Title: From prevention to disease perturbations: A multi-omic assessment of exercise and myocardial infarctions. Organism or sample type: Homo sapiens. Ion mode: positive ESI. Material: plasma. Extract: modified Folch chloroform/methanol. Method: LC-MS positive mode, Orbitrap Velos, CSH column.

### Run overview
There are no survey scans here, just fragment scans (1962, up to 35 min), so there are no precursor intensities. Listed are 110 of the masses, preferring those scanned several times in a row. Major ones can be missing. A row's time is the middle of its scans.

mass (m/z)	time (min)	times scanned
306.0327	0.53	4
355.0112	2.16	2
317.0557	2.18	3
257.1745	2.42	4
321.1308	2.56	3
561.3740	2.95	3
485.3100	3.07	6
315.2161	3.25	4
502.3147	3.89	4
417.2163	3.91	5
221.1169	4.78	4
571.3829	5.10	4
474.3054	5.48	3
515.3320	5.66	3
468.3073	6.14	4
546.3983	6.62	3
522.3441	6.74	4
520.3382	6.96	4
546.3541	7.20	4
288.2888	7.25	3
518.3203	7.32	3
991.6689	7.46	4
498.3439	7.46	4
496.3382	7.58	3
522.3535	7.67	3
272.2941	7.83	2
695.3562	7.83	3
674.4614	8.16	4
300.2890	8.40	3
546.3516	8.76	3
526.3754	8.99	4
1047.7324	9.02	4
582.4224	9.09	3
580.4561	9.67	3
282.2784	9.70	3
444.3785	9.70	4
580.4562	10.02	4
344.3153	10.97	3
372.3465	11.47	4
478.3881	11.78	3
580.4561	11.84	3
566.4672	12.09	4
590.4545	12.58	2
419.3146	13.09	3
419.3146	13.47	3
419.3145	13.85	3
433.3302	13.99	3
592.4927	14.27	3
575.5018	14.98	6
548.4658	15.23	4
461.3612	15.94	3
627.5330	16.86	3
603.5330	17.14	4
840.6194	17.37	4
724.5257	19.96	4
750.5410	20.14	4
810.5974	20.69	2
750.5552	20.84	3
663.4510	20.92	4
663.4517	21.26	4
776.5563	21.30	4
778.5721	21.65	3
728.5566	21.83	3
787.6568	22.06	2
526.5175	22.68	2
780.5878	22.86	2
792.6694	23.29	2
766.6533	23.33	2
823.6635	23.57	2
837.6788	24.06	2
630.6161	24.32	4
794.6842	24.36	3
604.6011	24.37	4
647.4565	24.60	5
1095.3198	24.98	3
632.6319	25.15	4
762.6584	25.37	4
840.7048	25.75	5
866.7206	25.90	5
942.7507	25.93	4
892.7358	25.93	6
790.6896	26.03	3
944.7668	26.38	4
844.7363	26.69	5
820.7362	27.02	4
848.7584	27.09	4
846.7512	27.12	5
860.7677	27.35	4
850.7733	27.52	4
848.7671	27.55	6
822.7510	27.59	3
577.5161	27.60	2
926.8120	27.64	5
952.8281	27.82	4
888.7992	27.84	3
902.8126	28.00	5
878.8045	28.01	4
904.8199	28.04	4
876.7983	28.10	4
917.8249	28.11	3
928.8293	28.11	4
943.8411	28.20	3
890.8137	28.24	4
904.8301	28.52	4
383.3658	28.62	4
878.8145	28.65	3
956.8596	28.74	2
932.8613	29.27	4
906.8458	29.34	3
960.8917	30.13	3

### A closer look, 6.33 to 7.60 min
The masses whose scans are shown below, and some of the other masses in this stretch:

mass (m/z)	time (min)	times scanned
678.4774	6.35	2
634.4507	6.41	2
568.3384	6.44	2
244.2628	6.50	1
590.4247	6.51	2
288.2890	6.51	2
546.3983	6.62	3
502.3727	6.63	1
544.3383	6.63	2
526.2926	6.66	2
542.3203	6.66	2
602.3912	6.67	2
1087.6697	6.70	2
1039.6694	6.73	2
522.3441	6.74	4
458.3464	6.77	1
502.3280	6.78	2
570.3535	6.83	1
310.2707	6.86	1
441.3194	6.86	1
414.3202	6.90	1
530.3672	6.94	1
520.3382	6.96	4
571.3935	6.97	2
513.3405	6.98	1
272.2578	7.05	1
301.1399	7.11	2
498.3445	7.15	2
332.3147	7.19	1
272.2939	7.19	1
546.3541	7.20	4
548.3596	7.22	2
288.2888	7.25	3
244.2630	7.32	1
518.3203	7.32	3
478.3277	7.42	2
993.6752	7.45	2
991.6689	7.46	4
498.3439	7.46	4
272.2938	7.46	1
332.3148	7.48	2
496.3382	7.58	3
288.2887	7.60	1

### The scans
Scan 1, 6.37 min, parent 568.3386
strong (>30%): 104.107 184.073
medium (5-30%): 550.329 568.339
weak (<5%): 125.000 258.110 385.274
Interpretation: Fragments are those of a lysophosphatidylcholine. Mass fits LPC 22:6, C30H50NO7P, as [M+H]+.
Annotated peaks: 104.107 C5H14NO+; 184.073 C5H15NO4P+; 550.329 C30H49NO6P+; 568.339 C30H51NO7P+ (precursor)

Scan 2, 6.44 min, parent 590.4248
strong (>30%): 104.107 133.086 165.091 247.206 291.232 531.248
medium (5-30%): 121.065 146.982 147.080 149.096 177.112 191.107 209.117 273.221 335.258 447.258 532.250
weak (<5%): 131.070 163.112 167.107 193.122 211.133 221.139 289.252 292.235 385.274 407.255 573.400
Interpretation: Composition C31H60NO9+; not identified further.
Annotated peaks: 121.065 C8H9O+; 131.070 C6H11O3+; 147.080 C10H11O+; 149.096 C10H13O+; 163.112 C11H15O+; 165.091 C10H13O2+; 191.107 C12H15O2+; 209.117 C12H17O3+; 247.206 C17H27O+; 273.221 C19H29O+; 291.232 C19H31O2+; 447.258 C22H39O9+

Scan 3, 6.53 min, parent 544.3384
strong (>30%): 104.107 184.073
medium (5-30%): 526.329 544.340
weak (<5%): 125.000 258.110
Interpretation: Fragments are those of a lysophosphatidylcholine. Mass fits LPC 20:4, C28H50NO7P, as [M+H]+. The chain is known only by its carbons and double bonds.
Annotated peaks: 104.107 C5H14NO+; 184.073 C5H15NO4P+; 526.329 C28H49NO6P+; 544.340 C28H51NO7P+ (precursor)

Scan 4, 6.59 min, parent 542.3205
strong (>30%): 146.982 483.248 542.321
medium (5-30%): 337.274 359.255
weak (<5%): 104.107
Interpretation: C26H50NNaO7P+; most likely C26H50NO7P as [M+Na]+. No structure assigned.
Annotated peaks: 146.982 C2H5NaO4P+; 337.274 C21H37O3+; 359.255 C21H36NaO3+; 483.248 C23H41NaO7P+; 542.321 C26H50NNaO7P+ (precursor)

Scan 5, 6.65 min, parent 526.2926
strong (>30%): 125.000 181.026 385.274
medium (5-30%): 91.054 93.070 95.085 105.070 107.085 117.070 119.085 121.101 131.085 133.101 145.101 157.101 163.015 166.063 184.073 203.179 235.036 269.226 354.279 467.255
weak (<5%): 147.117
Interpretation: Composition C27H45NO7P+; not identified further. Likely class: Glycerophospholipids.
Annotated peaks: 91.054 C7H7+; 93.070 C7H9+; 95.085 C7H11+; 105.070 C8H9+; 107.085 C8H11+; 117.070 C9H9+; 119.085 C9H11+; 121.101 C9H13+; 125.000 C2H6O4P+; 131.085 C10H11+; 133.101 C10H13+; 145.101 C11H13+; 147.117 C11H15+; 157.101 C12H13+; 163.015 C5H8O4P+; 166.063 C5H13NO3P+; 181.026 C5H10O5P+; 184.073 C5H15NO4P+; 203.179 C15H23+; 235.036 C8H12O6P+; 269.226 C20H29+; 354.279 C24H36NO+; 385.274 C25H37O3+; 467.255 C25H40O6P+

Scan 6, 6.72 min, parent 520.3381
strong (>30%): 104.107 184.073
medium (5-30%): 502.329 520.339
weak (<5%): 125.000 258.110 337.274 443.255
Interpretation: lysophosphatidylcholine; LPC 18:2; C26H50NO7P; [M+H]+. Double-bond position and branching are not determined.
Annotated peaks: 104.107 C5H14NO+; 184.073 C5H15NO4P+; 502.329 C26H49NO6P+; 520.339 C26H51NO7P+ (precursor)

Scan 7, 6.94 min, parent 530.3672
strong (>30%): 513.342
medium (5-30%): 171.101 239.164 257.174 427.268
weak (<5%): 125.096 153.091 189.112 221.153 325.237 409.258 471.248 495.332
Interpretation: C28H52NO8+; most likely C28H48O8 as [M+NH4]+. No structure assigned.
Chance of each structure for C28H48O8 [M+NH4]+: CC1(C)COC(=O)CCCCCCCC(=O)OCC(C)(C)COC(=O)CCCCCCCC(=O)OC1 (in silico): 0.14; none of these: 0.86
Annotated peaks: 171.101 C9H15O3+; 239.164 C14H23O3+; 257.174 C14H25O4+; 427.268 C23H39O7+; 513.342 C28H49O8+

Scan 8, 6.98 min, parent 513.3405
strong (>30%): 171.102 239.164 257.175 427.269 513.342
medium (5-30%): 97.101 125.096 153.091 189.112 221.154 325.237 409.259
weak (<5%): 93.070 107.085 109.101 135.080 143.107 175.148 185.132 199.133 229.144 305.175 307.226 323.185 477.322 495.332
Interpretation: Comes out with scan 7, and together they fit one molecule, C28H48O8, as [M+NH4]+ there and [M+H]+ here. So this ion is probably C28H49O8+.
Annotated peaks: 97.101 C7H13+; 107.085 C8H11+; 125.096 C8H13O+; 153.091 C9H13O2+; 171.102 C9H15O3+; 189.112 C9H17O4+; 221.154 C14H21O2+; 239.164 C14H23O3+; 257.175 C14H25O4+; 325.237 C19H33O4+; 409.259 C23H37O6+; 427.269 C23H39O7+; 513.342 C28H49O8+ (precursor)

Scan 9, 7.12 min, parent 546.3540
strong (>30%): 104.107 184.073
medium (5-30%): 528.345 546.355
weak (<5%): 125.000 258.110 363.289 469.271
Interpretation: LPC 20:3, C28H52NO7P, [M+H]+; lysophosphatidylcholine by its class-specific fragments.
Annotated peaks: 104.107 C5H14NO+; 184.073 C5H15NO4P+; 528.345 C28H51NO6P+; 546.355 C28H53NO7P+ (precursor)

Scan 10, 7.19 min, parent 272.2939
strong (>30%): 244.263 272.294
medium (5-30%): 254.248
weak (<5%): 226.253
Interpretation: Composition C17H38NO+; not identified further.
Annotated peaks: 244.263 C15H34NO+; 272.294 C17H38NO+ (precursor)

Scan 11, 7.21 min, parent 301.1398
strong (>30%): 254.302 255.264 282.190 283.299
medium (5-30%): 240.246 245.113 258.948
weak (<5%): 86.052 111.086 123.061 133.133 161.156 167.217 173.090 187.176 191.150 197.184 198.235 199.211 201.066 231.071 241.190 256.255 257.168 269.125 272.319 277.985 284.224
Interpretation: Tentative composition C16H22NaO4+. This scan alone may not settle the call. Much of the strong signal is not assigned to this ion.

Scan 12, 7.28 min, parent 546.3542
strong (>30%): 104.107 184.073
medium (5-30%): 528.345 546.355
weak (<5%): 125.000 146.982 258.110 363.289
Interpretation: LPC 20:3, C28H52NO7P, [M+H]+; lysophosphatidylcholine by its class-specific fragments.
Annotated peaks: 104.107 C5H14NO+; 184.073 C5H15NO4P+; 528.345 C28H51NO6P+; 546.355 C28H53NO7P+ (precursor)

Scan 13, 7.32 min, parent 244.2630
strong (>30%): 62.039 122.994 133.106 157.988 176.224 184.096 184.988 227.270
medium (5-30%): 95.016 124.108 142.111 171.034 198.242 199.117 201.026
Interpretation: Tentative composition C15H34NO+. This scan alone may not settle the call. Much of the strong signal is not assigned to this ion.

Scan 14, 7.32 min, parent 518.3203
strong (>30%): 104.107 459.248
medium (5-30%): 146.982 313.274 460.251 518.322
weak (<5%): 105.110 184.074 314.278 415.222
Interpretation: [M+Na]+ of LPC 16:0, C24H50NO7P.
Annotated peaks: 104.107 C5H14NO+; 146.982 C2H5NaO4P+; 313.274 C19H37O3+; 459.248 C21H41NaO7P+; 518.322 C24H50NNaO7P+ (precursor)

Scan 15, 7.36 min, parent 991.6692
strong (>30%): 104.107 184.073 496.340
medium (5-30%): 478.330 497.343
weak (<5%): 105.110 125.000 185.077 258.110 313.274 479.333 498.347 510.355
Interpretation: Composition C48H101N2O14P2+; not identified further.
Annotated peaks: 104.107 C5H14NO+; 184.073 C5H15NO4P+

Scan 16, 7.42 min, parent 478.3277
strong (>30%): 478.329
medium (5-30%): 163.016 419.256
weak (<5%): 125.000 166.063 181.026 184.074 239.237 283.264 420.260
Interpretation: Composition C24H49NO6P+; not identified further.
Annotated peaks: 125.000 C2H6O4P+; 163.016 C5H8O4P+; 166.063 C5H13NO3P+; 181.026 C5H10O5P+; 184.074 C5H15NO4P+; 419.256 C21H40O6P+; 478.329 C24H49NO6P+ (precursor)

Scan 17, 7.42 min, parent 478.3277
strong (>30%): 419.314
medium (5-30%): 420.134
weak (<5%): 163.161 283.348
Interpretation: Tentative composition C24H49NO6P+.

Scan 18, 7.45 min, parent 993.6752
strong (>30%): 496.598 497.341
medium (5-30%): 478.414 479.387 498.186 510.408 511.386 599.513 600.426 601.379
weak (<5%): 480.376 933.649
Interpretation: Tentative composition C48H101N2O14P2+. The selected precursor is its M+2 isotope peak.

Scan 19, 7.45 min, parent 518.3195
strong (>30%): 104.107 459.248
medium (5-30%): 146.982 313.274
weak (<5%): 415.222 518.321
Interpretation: Probably LPC 16:0, C24H50NO7P, as [M+Na]+.
Annotated peaks: 104.107 C5H14NO+; 146.982 C2H5NaO4P+; 313.274 C19H37O3+; 459.248 C21H41NaO7P+; 518.321 C24H50NNaO7P+ (precursor)

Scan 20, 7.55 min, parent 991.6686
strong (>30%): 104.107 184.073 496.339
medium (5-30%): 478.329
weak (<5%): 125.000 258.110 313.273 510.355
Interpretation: Composition C48H101N2O14P2+; not identified further.
Annotated peaks: 104.107 C5H14NO+; 184.073 C5H15NO4P+; 478.329 C24H49NO6P+; 496.339 C24H51NO7P+

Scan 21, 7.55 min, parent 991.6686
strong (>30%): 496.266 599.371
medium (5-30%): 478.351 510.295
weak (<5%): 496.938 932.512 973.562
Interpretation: Composition C48H101N2O14P2+; not identified further. This scan alone may not settle the call.
Annotated peaks: 478.351 C28H48NO5+; 496.266 C22H43NO9P+; 510.295 C20H50NO9P2+

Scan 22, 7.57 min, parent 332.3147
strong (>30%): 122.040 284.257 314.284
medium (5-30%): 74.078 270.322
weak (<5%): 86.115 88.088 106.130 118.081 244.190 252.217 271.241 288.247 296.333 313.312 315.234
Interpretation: Tentative composition C19H42NO3+. This scan alone may not settle the call.

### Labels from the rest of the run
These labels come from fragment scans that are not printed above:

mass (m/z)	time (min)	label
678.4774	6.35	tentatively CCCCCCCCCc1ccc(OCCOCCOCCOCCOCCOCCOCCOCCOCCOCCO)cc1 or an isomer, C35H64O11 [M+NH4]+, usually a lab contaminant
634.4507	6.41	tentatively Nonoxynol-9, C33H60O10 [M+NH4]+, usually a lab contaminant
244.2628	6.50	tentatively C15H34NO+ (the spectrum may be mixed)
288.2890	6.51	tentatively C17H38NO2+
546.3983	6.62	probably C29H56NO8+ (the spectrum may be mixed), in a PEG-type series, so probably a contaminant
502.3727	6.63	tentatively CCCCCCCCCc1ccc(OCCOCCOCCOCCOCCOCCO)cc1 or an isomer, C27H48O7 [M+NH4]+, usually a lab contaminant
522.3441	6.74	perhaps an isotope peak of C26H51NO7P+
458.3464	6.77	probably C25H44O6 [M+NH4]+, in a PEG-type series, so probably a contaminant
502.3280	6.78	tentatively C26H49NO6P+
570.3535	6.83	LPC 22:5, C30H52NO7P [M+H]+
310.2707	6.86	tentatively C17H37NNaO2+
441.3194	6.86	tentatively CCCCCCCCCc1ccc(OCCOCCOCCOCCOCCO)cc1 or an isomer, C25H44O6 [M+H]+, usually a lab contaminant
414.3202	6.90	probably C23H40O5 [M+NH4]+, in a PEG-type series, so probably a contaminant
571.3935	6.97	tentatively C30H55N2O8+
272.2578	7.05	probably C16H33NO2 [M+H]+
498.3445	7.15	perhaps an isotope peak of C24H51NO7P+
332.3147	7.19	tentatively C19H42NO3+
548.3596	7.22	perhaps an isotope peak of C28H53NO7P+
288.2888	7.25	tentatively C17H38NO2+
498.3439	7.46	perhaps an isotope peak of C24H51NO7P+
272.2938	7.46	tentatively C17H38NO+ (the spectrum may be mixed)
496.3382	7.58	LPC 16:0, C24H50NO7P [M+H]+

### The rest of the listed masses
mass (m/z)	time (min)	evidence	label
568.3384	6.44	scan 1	LPC 22:6, C30H50NO7P [M+H]+
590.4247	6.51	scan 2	C31H60NO9+, in a PEG-type series, so probably a contaminant
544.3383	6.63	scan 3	LPC 20:4, C28H50NO7P [M+H]+
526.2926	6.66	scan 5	C27H45NO7P+
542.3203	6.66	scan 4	probably C26H50NO7P [M+Na]+
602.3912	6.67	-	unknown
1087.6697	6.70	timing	probably [2M+H]+ of the molecule that gives 544.3383 (LPC 20:4)
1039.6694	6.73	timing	probably [2M+H]+ of the molecule that gives 542.3203 (C26H50NO7P)
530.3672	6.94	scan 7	probably C28H48O8 [M+NH4]+
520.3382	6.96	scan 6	LPC 18:2, C26H50NO7P [M+H]+
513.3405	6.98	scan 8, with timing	probably [M+H]+ of the molecule that gives 530.3672 (C28H48O8)
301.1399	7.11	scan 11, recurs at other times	tentatively C16H22NaO4+ (the spectrum may be mixed) (perhaps background, or a peak's tail)
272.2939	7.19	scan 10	C17H38NO+
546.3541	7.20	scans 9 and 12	LPC 20:3, C28H52NO7P [M+H]+
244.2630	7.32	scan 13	tentatively C15H34NO+ (the spectrum may be mixed)
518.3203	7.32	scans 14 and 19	LPC 16:0, C24H50NO7P [M+Na]+
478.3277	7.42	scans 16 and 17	C24H49NO6P+
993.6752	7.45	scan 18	perhaps an isotope peak of C48H101N2O14P2+
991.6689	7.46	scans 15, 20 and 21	C48H101N2O14P2+
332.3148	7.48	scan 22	tentatively C19H42NO3+
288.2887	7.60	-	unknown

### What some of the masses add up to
- At 6.63 min, 2 masses probably come from one molecule, LPC 20:4 (C28H50NO7P): 544.3383 [M+H]+ and 1087.6697 [2M+H]+.
- At 6.66 min, 2 masses probably come from one molecule, C26H50NO7P: 542.3203 [M+Na]+ and 1039.6694 [2M+H]+.
- At 6.94 min, 2 masses probably come from one molecule, C28H48O8: 530.3672 [M+NH4]+ and 513.3405 [M+H]+.